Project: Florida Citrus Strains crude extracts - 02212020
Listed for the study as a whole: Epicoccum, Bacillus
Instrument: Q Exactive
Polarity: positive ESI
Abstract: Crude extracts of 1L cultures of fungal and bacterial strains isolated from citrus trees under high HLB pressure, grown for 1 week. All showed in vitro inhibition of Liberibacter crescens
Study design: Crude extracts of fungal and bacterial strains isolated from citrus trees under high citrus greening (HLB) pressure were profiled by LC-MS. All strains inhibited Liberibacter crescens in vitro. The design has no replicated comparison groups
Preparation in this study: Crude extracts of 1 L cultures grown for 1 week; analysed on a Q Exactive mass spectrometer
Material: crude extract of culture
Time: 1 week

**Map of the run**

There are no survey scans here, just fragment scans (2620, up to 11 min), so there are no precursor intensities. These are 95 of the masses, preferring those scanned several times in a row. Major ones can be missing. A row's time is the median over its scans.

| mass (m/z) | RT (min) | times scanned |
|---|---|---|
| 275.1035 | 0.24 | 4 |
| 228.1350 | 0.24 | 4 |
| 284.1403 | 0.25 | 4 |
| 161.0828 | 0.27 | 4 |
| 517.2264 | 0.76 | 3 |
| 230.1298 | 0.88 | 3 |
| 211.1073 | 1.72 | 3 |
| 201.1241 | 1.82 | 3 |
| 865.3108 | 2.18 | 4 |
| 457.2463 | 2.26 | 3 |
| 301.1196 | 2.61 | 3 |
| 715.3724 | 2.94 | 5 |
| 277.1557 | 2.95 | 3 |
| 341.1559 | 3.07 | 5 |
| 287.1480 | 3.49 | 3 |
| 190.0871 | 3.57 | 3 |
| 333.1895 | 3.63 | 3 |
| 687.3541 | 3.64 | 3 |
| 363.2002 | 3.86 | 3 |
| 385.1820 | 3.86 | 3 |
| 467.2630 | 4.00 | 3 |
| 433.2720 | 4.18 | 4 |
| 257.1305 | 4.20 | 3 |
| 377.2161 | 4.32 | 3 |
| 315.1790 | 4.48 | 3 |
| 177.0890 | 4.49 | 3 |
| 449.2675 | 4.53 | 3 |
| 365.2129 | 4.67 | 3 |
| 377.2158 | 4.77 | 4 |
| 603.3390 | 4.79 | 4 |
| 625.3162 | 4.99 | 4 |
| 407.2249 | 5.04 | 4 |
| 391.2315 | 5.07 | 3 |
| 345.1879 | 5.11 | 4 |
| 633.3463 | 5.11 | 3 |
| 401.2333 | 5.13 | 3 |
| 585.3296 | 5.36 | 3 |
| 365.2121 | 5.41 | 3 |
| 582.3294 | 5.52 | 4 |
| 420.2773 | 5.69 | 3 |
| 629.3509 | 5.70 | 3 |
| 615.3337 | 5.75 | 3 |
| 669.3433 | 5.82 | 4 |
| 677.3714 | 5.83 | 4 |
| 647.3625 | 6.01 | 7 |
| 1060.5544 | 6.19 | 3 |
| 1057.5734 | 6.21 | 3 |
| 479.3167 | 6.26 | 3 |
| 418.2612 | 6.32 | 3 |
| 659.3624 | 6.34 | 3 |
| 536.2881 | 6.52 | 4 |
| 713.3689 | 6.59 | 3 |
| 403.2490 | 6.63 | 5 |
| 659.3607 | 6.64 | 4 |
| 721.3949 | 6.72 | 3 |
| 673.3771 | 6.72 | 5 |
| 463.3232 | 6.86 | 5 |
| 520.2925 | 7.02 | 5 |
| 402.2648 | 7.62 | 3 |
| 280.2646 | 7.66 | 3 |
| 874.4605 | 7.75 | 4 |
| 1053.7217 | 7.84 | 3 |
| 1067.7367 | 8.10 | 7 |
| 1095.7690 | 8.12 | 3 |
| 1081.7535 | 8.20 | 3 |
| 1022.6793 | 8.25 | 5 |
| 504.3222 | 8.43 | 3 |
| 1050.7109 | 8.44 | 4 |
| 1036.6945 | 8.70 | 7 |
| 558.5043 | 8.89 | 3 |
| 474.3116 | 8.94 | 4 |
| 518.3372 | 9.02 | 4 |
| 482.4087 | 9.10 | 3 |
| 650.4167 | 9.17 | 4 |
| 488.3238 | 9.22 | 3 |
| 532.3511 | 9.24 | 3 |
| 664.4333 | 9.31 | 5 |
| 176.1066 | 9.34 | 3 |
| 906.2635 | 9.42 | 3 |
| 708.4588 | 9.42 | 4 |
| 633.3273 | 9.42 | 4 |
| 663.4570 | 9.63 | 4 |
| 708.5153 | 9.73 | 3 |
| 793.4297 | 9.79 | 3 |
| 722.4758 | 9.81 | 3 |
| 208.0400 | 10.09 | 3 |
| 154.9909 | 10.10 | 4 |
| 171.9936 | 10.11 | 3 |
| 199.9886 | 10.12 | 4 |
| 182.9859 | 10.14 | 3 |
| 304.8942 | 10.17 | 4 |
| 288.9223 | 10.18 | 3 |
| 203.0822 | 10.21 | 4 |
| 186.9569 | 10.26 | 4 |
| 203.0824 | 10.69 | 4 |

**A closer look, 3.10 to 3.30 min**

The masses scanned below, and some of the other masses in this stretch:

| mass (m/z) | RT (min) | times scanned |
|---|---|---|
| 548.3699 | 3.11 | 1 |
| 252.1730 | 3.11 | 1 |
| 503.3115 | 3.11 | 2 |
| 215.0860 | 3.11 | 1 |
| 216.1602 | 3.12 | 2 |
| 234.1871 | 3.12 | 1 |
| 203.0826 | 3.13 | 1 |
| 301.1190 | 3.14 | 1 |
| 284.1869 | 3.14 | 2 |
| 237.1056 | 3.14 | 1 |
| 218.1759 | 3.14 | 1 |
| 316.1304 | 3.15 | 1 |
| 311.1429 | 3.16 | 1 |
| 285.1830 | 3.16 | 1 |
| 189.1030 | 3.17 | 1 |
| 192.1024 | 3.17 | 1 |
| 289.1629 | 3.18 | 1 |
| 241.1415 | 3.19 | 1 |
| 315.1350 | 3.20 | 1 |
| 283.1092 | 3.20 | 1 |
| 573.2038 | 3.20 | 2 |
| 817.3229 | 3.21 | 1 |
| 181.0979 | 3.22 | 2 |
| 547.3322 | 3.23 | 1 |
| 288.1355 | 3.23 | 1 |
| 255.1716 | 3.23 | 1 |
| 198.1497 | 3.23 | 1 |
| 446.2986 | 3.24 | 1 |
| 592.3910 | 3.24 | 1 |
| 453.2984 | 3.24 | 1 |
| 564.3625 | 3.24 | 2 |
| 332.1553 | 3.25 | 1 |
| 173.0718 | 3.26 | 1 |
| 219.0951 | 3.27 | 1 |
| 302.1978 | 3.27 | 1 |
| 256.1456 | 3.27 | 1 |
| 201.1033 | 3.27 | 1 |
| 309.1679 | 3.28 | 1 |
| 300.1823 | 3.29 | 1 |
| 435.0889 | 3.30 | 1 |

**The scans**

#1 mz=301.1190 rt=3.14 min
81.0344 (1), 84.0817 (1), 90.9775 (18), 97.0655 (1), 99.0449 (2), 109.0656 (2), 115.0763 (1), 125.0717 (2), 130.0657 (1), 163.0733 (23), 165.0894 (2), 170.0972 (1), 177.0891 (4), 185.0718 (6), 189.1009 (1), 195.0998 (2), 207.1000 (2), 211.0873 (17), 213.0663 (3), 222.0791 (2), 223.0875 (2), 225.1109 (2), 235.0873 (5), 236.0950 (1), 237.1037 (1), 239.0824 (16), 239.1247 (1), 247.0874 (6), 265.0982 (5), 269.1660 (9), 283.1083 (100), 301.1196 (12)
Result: Tentatively 3,4,5-trihydroxy-1-(9H-pyrido[3,4-b]indol-1-yl)pentan-1-one, O=C(CC(O)C(O)CO)c1nccc2c1[nH]c1ccccc12 (C16H16N2O4, [M+H]+). Likely class: Harmala alkaloids.
Peaks: 185.0718 C11H9N2O+ (C5H8O3 lost); 211.0873 C13H11N2O+ (C3H6O3 lost); 235.0873 C15H11N2O+; 239.0824 C14H11N2O2+ (C2H6O2 lost); 247.0874 C16H11N2O+ (3 H2O lost); 265.0982 C16H13N2O2+ (2 H2O lost); 283.1083 C16H15N2O3+ (H2O lost); 301.1196 C16H17N2O4+ (precursor)
Structure candidates for C16H16N2O4 [M+H]+, most likely first: 3,4,5-trihydroxy-1-(9H-pyrido[3,4-b]indol-1-yl)pentan-1-one, O=C(CC(O)C(O)CO)c1nccc2c1[nH]c1ccccc12, p=61%; 3,4,5-trihydroxy-2-(9H-pyrido[3,4-b]indol-1-yl)pentanal, O=CC(c1nccc2c1[nH]c1ccccc12)C(O)C(O)CO, p=3%; none of these, p=36%

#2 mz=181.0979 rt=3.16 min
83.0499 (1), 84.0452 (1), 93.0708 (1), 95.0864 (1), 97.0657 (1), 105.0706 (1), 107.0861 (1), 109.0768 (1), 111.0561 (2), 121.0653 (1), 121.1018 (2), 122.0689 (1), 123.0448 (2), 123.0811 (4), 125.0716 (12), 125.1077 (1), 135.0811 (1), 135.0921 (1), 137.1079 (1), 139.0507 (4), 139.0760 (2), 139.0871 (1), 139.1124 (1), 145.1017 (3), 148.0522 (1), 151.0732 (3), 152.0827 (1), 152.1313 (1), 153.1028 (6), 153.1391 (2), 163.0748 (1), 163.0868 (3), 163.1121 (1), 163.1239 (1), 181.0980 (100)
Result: Ion formula C9H13N2O2+; adduct and structure open.
Peaks: 83.0499 C5H7O+ (C4H6N2O lost); 84.0452 C4H6NO+ (C5H7NO lost); 93.0708 C7H9+ (C2H4N2O2 lost); 95.0864 C7H11+ (C2H2N2O2 lost); 97.0657 C6H9O+ (C3H4N2O lost); 105.0706 C8H9+ (CH4N2O2 lost); 107.0861 C8H11+ (CH2N2O2 lost); 109.0768 C6H9N2+ (C3H4O2 lost); 111.0561 C5H7N2O+ (C4H6O lost); 121.0653 C8H9O+ (CH4N2O lost); 123.0448 C7H7O2+ (C2H6N2 lost); 123.0811 C8H11O+ (CH2N2O lost); 125.0716 C6H9N2O+ (C3H4O lost); 125.1077 C7H13N2+ (C2O2 lost); 135.0921 C8H11N2+ (CH2O2 lost); 137.1079 C8H13N2+ (CO2 lost); 139.0507 C6H7N2O2+ (C3H6 lost); 139.0760 C8H11O2+ (CH2N2 lost); 139.0871 C7H11N2O+ (C2H2O lost); 153.1028 C8H13N2O+ (CO lost); 163.0868 C9H11N2O+ (H2O lost); 181.0980 C9H13N2O2+ (precursor)

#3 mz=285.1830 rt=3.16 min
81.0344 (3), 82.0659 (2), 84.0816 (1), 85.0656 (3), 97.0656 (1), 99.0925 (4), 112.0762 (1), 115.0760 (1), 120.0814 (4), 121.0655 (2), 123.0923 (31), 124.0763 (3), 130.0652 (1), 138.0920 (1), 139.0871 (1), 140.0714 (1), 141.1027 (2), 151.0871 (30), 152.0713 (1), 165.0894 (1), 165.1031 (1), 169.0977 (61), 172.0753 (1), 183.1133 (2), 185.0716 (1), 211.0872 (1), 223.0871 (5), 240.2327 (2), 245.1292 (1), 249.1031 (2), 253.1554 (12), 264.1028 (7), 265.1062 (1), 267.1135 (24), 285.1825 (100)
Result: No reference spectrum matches. Formula: undetermined. By mass alone: 169.0977 C8H13N2O2+, 151.0871 C8H11N2O+, 124.0763 C7H10NO+, 123.0923 C7H11N2+, 120.0814 C8H10N+, 99.0925 C5H11N2+.

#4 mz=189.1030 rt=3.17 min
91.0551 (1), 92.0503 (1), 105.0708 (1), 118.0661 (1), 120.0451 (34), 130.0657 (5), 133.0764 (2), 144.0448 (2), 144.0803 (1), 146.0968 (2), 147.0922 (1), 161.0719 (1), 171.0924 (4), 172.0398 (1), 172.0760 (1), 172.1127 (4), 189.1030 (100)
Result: Likely formula C11H12N2O ([M+H]+, ion C11H13N2O+).
Peaks: 120.0451 C7H6NO+ (C4H7N lost); 130.0657 C9H8N+ (C2H5NO lost); 133.0764 C8H9N2+ (C3H4O lost); 144.0448 C9H6NO+ (C2H7N lost); 146.0968 C10H12N+ (HNCO lost); 171.0924 C11H11N2+ (H2O lost); 189.1030 C11H13N2O+ (precursor)
Structure candidates for C11H12N2O [M+H]+, most likely first: 4-amino-N-but-3-ynylbenzamide, C#CCCNC(=O)c1ccc(N)cc1, p=9%; 4-amino-N-but-3-yn-2-ylbenzamide, C#CC(C)NC(=O)c1ccc(N)cc1, p=7%; 1,2,3,9-tetrahydropyrrolo[2,1-b]quinazolin-9-ol, OC1c2ccccc2N=C2CCCN21, p=5%; none of these, p=79%

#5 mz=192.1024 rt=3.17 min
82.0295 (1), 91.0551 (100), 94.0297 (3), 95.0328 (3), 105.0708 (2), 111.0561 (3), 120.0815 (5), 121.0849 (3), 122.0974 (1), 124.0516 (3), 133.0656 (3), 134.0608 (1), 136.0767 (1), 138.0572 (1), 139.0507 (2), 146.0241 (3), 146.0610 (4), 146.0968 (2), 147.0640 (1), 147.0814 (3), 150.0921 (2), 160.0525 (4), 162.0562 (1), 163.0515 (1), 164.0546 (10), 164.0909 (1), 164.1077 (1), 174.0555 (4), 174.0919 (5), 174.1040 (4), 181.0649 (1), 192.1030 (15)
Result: Ion formula C11H14NO2+; adduct and structure open.
Peaks: 91.0551 C7H7+ (C4H7NO2 lost); 120.0815 C8H10N+ (C3H4O2 lost); 174.0919 C11H12NO+ (H2O lost); 192.1030 C11H14NO2+ (precursor)

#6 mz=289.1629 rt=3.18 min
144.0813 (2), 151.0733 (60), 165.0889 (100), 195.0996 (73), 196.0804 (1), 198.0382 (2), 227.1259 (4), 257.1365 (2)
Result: Ion formula C10H21N6O4+; adduct and structure open. Likely class: Organooxygen compounds.
Peaks: 195.0996 C7H11N6O+; 227.1259 C8H15N6O2+ (C2H6O2 lost)

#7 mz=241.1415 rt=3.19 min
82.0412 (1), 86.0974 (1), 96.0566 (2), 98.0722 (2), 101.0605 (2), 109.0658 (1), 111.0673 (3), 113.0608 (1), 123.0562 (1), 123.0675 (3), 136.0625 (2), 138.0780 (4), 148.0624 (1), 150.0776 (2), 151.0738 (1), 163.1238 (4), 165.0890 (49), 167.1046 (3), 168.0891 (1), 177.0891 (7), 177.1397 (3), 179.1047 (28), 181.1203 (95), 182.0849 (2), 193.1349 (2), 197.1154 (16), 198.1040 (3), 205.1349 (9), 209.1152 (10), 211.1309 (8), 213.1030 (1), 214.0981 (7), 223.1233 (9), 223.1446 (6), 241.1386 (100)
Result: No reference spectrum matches. Formula: undetermined. Neutral losses: CH4O to 209.1152, C2H4O2 to 181.1203.

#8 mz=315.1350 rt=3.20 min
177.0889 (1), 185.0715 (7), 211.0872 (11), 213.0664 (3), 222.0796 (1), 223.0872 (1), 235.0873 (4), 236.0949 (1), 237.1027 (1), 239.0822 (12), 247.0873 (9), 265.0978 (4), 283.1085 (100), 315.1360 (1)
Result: Likely formula C17H18N2O4 ([M+H]+, ion C17H19N2O4+). Likely class: Harmala alkaloids.
Peaks: 185.0715 C11H9N2O+ (C6H10O3 lost); 211.0872 C13H11N2O+ (C4H8O3 lost); 239.0822 C14H11N2O2+ (C3H8O2 lost); 247.0873 C16H11N2O+; 265.0978 C16H13N2O2+; 283.1085 C16H15N2O3+ (CH4O lost); 315.1360 C17H19N2O4+ (precursor)
Structure candidates for C17H18N2O4 [M+H]+, most likely first: COC(CC(=O)c1nccc2c1[nH]c1ccccc12)C(O)CO (in silico), p=18%; none of these, p=82%

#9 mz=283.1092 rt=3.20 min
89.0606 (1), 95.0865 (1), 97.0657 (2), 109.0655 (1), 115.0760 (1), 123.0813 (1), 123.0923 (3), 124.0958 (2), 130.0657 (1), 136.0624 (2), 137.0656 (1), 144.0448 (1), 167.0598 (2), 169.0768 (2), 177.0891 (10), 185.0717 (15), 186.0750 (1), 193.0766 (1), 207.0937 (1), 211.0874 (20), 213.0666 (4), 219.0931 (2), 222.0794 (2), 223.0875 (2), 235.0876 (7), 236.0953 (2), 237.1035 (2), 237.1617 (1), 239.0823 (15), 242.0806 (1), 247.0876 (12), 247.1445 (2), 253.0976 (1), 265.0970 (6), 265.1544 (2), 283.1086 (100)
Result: Comes out with scan 1, and the two masses fit one molecule, C16H16N2O4, as [M+H]+ there and [M+H-H2O]+ here. So this ion is probably C16H15N2O3+.
Peaks: 97.0657 C6H9O+ (C10H6N2O2 lost); 109.0655 C7H9O+ (C9H6N2O2 lost); 123.0813 C8H11O+ (C8H4N2O2 lost); 130.0657 C9H8N+ (C7H7NO3 lost); 144.0448 C9H6NO+ (C7H9NO2 lost); 169.0768 C11H9N2+ (C5H6O3 lost); 185.0717 C11H9N2O+ (C5H6O2 lost); 193.0766 C13H9N2+ (C3H6O3 lost); 211.0874 C13H11N2O+ (C3H4O2 lost); 213.0666 C12H9N2O2+ (C4H6O lost); 219.0931 C15H11N2+ (CH2O2 + H2O lost); 223.0875 C14H11N2O+ (C2H4O2 lost); 235.0876 C15H11N2O+ (CH4O2 lost); 237.1035 C15H13N2O+ (CH2O2 lost); 239.0823 C14H11N2O2+ (C2H4O lost); 247.0876 C16H11N2O+ (2 H2O lost); 253.0976 C15H13N2O2+ (CH2O lost); 283.1086 C16H15N2O3+ (precursor)

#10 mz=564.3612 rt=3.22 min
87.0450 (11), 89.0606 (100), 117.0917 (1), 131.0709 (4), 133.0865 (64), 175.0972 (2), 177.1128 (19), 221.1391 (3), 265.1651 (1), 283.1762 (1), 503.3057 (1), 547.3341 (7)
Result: [M+NH4]+ of dodecaethylene glycol (C24H50O13); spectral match. OCCOCCOCCOCCOCCOCCOCCOCCOCCOCCOCCOCCO A positional isomer or stereoisomer could give the same spectrum. Class: Organic oxygen compounds / Organooxygen compounds.
Peaks: 87.0450 C4H7O2+; 89.0606 C4H9O2+ (*CCOCCO); 117.0917 C6H13O2+; 131.0709 C6H11O3+; 133.0865 C6H13O3+ (*CCOCCOCCO); 175.0972 C8H15O4+; 177.1128 C8H17O4+ (*CCOCCOCCOCCO); 221.1391 C10H21O5+ (*CCOCCOCCOCCOCCO); 265.1651 C12H25O6+ (*CCOCCOCCOCCOCCOCCO); 547.3341 C24H51O13+ (NH3 lost)

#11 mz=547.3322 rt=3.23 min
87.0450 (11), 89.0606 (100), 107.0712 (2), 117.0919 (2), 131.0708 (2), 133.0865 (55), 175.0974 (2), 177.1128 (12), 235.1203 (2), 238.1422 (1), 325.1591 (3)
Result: [M+H]+ of C24H50O13, probably dodecaethylene glycol, OCCOCCOCCOCCOCCOCCOCCOCCOCCOCCOCCOCCO. Likely class: Organooxygen compounds.
Peaks: 87.0450 C4H7O2+; 89.0606 C4H9O2+ (*CCOCCO); 133.0865 C6H13O3+ (*CCOCCOCCO); 177.1128 C8H17O4+ (*CCOCCOCCOCCO)
Structure candidates for C24H50O13 [M+H]+, most likely first: dodecaethylene glycol, OCCOCCOCCOCCOCCOCCOCCOCCOCCOCCOCCOCCO, p=84%; none of these, p=16%

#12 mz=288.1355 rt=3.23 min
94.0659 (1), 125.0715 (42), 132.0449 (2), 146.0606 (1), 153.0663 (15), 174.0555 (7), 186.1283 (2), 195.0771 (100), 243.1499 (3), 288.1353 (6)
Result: Ion formula C15H18N3O3+; adduct and structure open.
Peaks: 125.0715 C6H9N2O+ (C9H9NO2 lost); 153.0663 C7H9N2O2+ (C8H9NO lost); 174.0555 C10H8NO2+ (C5H10N2O lost); 195.0771 C9H11N2O3+ (C6H7N lost); 288.1353 C15H18N3O3+ (precursor)

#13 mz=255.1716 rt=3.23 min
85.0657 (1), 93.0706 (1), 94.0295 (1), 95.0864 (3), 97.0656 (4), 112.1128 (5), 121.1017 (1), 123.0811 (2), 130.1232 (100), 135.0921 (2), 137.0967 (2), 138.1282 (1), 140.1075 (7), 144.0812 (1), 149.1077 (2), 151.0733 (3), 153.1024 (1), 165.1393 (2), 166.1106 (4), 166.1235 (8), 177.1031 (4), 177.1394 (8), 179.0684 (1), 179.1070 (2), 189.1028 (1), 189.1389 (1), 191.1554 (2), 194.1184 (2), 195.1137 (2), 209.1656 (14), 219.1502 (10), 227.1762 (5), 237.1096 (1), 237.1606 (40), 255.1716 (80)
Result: Best ion formula, uncertain: C13H23N2O3+.
Peaks: 97.0656 C6H9O+ (C7H14N2O2 lost); 112.1128 C7H14N+ (C6H9NO3 lost); 130.1232 C7H16NO+ (C6H7NO2 lost); 140.1075 C8H14NO+ (C5H9NO2 lost); 166.1235 C10H16NO+ (C3H7NO2 lost); 177.1031 C10H13N2O+; 177.1394 C11H17N2+ (C2H6O3 lost); 209.1656 C12H21N2O+ (CH2O2 lost); 219.1502 C13H19N2O+ (2 H2O lost); 227.1762 C12H23N2O2+ (CO lost); 237.1606 C13H21N2O2+ (H2O lost); 255.1716 C13H23N2O3+ (precursor)

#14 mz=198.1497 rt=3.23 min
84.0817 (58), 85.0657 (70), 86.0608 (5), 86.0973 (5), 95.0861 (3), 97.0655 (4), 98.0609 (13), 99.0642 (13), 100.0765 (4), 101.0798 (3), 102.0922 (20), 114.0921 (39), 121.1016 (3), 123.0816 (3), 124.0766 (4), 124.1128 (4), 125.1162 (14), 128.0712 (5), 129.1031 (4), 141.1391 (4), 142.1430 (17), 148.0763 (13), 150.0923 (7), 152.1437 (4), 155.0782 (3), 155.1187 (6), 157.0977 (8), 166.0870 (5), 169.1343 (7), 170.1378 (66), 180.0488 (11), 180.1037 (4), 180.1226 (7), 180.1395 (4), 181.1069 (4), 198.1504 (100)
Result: Likely formula C11H19NO2 ([M+H]+, ion C11H20NO2+).
Peaks: 84.0817 C5H10N+ (C6H10O2 lost); 85.0657 C5H9O+ (C6H11NO lost); 86.0608 C4H8NO+ (C7H12O lost); 86.0973 C5H12N+ (C6H8O2 lost); 95.0861 C7H11+ (C4H9NO2 lost); 97.0655 C6H9O+ (C5H11NO lost); 98.0609 C5H8NO+ (C6H12O lost); 100.0765 C5H10NO+ (C6H10O lost); 102.0922 C5H12NO+ (C6H8O lost); 114.0921 C6H12NO+ (C5H8O lost); 121.1016 C9H13+ (C2H7NO2 lost); 123.0816 C8H11O+ (C3H9NO lost); 124.0766 C7H10NO+ (C4H10O lost); 124.1128 C8H14N+ (C3H6O2 lost); 128.0712 C6H10NO2+ (C5H10 lost); 150.0923 C9H12NO+; 152.1437 C10H18N+ (CH2O2 lost); 180.1395 C11H18NO+ (H2O lost); 198.1504 C11H20NO2+ (precursor)

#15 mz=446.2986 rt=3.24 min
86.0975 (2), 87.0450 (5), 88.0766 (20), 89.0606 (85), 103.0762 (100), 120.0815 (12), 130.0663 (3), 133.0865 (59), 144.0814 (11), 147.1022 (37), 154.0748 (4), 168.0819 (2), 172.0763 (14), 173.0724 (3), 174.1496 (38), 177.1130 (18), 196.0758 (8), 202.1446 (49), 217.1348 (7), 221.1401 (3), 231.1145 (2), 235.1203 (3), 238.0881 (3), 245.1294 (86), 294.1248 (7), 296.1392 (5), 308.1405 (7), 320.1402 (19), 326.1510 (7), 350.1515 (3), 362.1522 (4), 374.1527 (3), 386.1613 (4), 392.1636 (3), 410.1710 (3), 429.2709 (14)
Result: Best ion formula, uncertain: C19H44NO10+.
Peaks: 87.0450 C4H7O2+; 89.0606 C4H9O2+; 103.0762 C5H11O2+; 133.0865 C6H13O3+; 147.1022 C7H15O3+; 172.0763 C11H10NO+; 174.1496 C9H20NO2+; 177.1130 C8H17O4+; 202.1446 C10H20NO3+; 429.2709 C19H41O10+ (NH3 lost)

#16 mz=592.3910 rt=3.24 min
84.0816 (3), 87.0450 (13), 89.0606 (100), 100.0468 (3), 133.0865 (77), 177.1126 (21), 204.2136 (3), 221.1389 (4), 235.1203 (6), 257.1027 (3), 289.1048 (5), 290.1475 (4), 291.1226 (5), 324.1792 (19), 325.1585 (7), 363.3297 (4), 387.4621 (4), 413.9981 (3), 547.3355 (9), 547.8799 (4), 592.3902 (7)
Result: Likely formula C26H54O13 ([M+NH4]+, ion C26H58NO13+). Likely class: Organooxygen compounds.
Peaks: 87.0450 C4H7O2+; 89.0606 C4H9O2+; 133.0865 C6H13O3+; 177.1126 C8H17O4+; 221.1389 C10H21O5+; 547.3355 C24H51O13+ (C2H7N lost); 592.3902 C26H58NO13+ (precursor)

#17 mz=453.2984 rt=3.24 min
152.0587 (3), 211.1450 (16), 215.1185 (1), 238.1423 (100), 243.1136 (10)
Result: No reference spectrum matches. Formula candidates: C24H41N2O6+ 0.21.

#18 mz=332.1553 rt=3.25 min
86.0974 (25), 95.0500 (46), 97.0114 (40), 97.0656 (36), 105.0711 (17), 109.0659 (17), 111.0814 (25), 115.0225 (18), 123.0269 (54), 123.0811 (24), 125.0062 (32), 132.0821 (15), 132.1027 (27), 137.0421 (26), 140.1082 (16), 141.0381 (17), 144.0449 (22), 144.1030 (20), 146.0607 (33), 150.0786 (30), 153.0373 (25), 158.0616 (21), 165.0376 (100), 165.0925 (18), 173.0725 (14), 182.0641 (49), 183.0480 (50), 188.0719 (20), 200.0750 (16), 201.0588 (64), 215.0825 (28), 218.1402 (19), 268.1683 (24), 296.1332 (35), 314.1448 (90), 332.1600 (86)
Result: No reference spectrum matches. Formula candidates: C15H26NO5S+ 0.57. Top candidate: [M+H]+ of C15H25NO5S. Assuming C15H26NO5S+: fragments: 314.1448 C15H24NO4S+, 296.1332 C15H22NO3S+, 218.1402 C10H20NO4+, 201.0588 C9H13O3S+, 200.0750 C9H14NO2S+, 183.0480 C9H11O2S+, 182.0641 C9H12NOS+, 165.0925 C10H13O2+, 165.0376 C9H9OS+, 158.0616 C10H8NO+, 153.0373 C8H9OS+, 146.0607 C9H8NO+, 144.1030 C7H14NO2+, 144.0449 C9H6NO+, 141.0381 C7H9OS+, 140.1082 C8H14NO+, 137.0421 C8H9S+, 132.1027 C6H14NO2+, 132.0821 C9H10N+, 125.0062 C6H5OS+, 123.0811 C8H11O+, 123.0269 C7H7S+, 115.0225 C5H7OS+, 111.0814 C7H11O+, 109.0659 C7H9O+, 105.0711 C8H9+, 97.0656 C6H9O+, 97.0114 C5H5S+, 95.0500 C6H7O+, 86.0974 C5H12N+. Neutral losses: H2O to 314.1448, 2 H2O to 296.1332.

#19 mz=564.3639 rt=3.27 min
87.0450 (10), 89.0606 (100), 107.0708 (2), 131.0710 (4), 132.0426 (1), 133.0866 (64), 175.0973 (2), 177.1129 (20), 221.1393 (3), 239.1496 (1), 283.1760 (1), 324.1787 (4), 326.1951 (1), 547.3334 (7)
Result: Neutral formula C24H50O13 ([M+NH4]+); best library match dodecaethylene glycol, SMILES O(CCOCCOCCOCCOCCOCCO)CCOCCOCCOCCOCCOCCO. (Organooxygen compounds).
Peaks: 87.0450 C4H7O2+; 89.0606 C4H9O2+ (*CCOCCO); 131.0710 C6H11O3+; 133.0866 C6H13O3+ (*CCOCCOCCO); 175.0973 C8H15O4+; 177.1129 C8H17O4+ (*CCOCCOCCOCCO); 221.1393 C10H21O5+ (*CCOCCOCCOCCOCCO); 547.3334 C24H51O13+ (NH3 lost)

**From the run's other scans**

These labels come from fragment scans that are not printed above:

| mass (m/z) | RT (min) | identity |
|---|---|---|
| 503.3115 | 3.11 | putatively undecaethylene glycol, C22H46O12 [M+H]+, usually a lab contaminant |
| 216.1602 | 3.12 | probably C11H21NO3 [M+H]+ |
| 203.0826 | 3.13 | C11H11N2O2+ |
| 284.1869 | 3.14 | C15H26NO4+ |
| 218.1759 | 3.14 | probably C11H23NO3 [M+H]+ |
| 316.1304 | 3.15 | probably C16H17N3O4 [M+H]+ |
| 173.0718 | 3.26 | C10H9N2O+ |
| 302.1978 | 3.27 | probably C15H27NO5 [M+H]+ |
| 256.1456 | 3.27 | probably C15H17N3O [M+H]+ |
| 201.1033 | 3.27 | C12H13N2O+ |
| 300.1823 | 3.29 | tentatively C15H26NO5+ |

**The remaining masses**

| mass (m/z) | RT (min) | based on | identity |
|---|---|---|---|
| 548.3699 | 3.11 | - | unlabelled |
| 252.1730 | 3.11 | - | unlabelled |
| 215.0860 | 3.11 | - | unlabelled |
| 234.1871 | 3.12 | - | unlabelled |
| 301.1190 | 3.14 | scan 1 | tentatively 3,4,5-trihydroxy-1-(9H-pyrido[3,4-b]indol-1-yl)pentan-1-one, C16H16N2O4 [M+H]+ |
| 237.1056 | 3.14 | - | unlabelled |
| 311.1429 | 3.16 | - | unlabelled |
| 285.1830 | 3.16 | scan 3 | unlabelled |
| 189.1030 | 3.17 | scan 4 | probably C11H12N2O [M+H]+ |
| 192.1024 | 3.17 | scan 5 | C11H14NO2+ |
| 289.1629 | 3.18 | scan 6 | C10H21N6O4+ |
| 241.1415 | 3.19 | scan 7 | unlabelled |
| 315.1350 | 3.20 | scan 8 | probably C17H18N2O4 [M+H]+ |
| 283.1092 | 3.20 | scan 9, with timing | probably [M+H-H2O]+ of the molecule that gives 301.1190 (C16H16N2O4) |
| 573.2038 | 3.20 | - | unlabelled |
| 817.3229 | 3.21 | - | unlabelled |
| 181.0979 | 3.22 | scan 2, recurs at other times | C9H13N2O2+ (perhaps background, or a peak's tail) |
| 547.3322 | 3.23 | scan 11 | likely dodecaethylene glycol, C24H50O13 [M+H]+, usually a lab contaminant |
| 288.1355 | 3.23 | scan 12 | C15H18N3O3+ |
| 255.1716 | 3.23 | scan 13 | tentatively C13H23N2O3+ |
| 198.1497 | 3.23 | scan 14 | probably C11H19NO2 [M+H]+ |
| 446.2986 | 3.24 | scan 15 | tentatively C19H44NO10+ |
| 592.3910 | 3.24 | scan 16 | probably C26H54O13 [M+NH4]+ |
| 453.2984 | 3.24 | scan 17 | unlabelled |
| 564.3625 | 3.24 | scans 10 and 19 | putatively dodecaethylene glycol, C24H50O13 [M+NH4]+, usually a lab contaminant |
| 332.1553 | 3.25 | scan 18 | unlabelled |
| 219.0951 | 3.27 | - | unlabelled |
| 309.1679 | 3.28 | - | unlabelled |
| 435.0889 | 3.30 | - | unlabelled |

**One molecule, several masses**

- At 3.14 min, 2 masses probably come from one molecule, tentatively 3,4,5-trihydroxy-1-(9H-pyrido[3,4-b]indol-1-yl)pentan-1-one (C16H16N2O4): 301.1190 [M+H]+ and 283.1092 [M+H-H2O]+.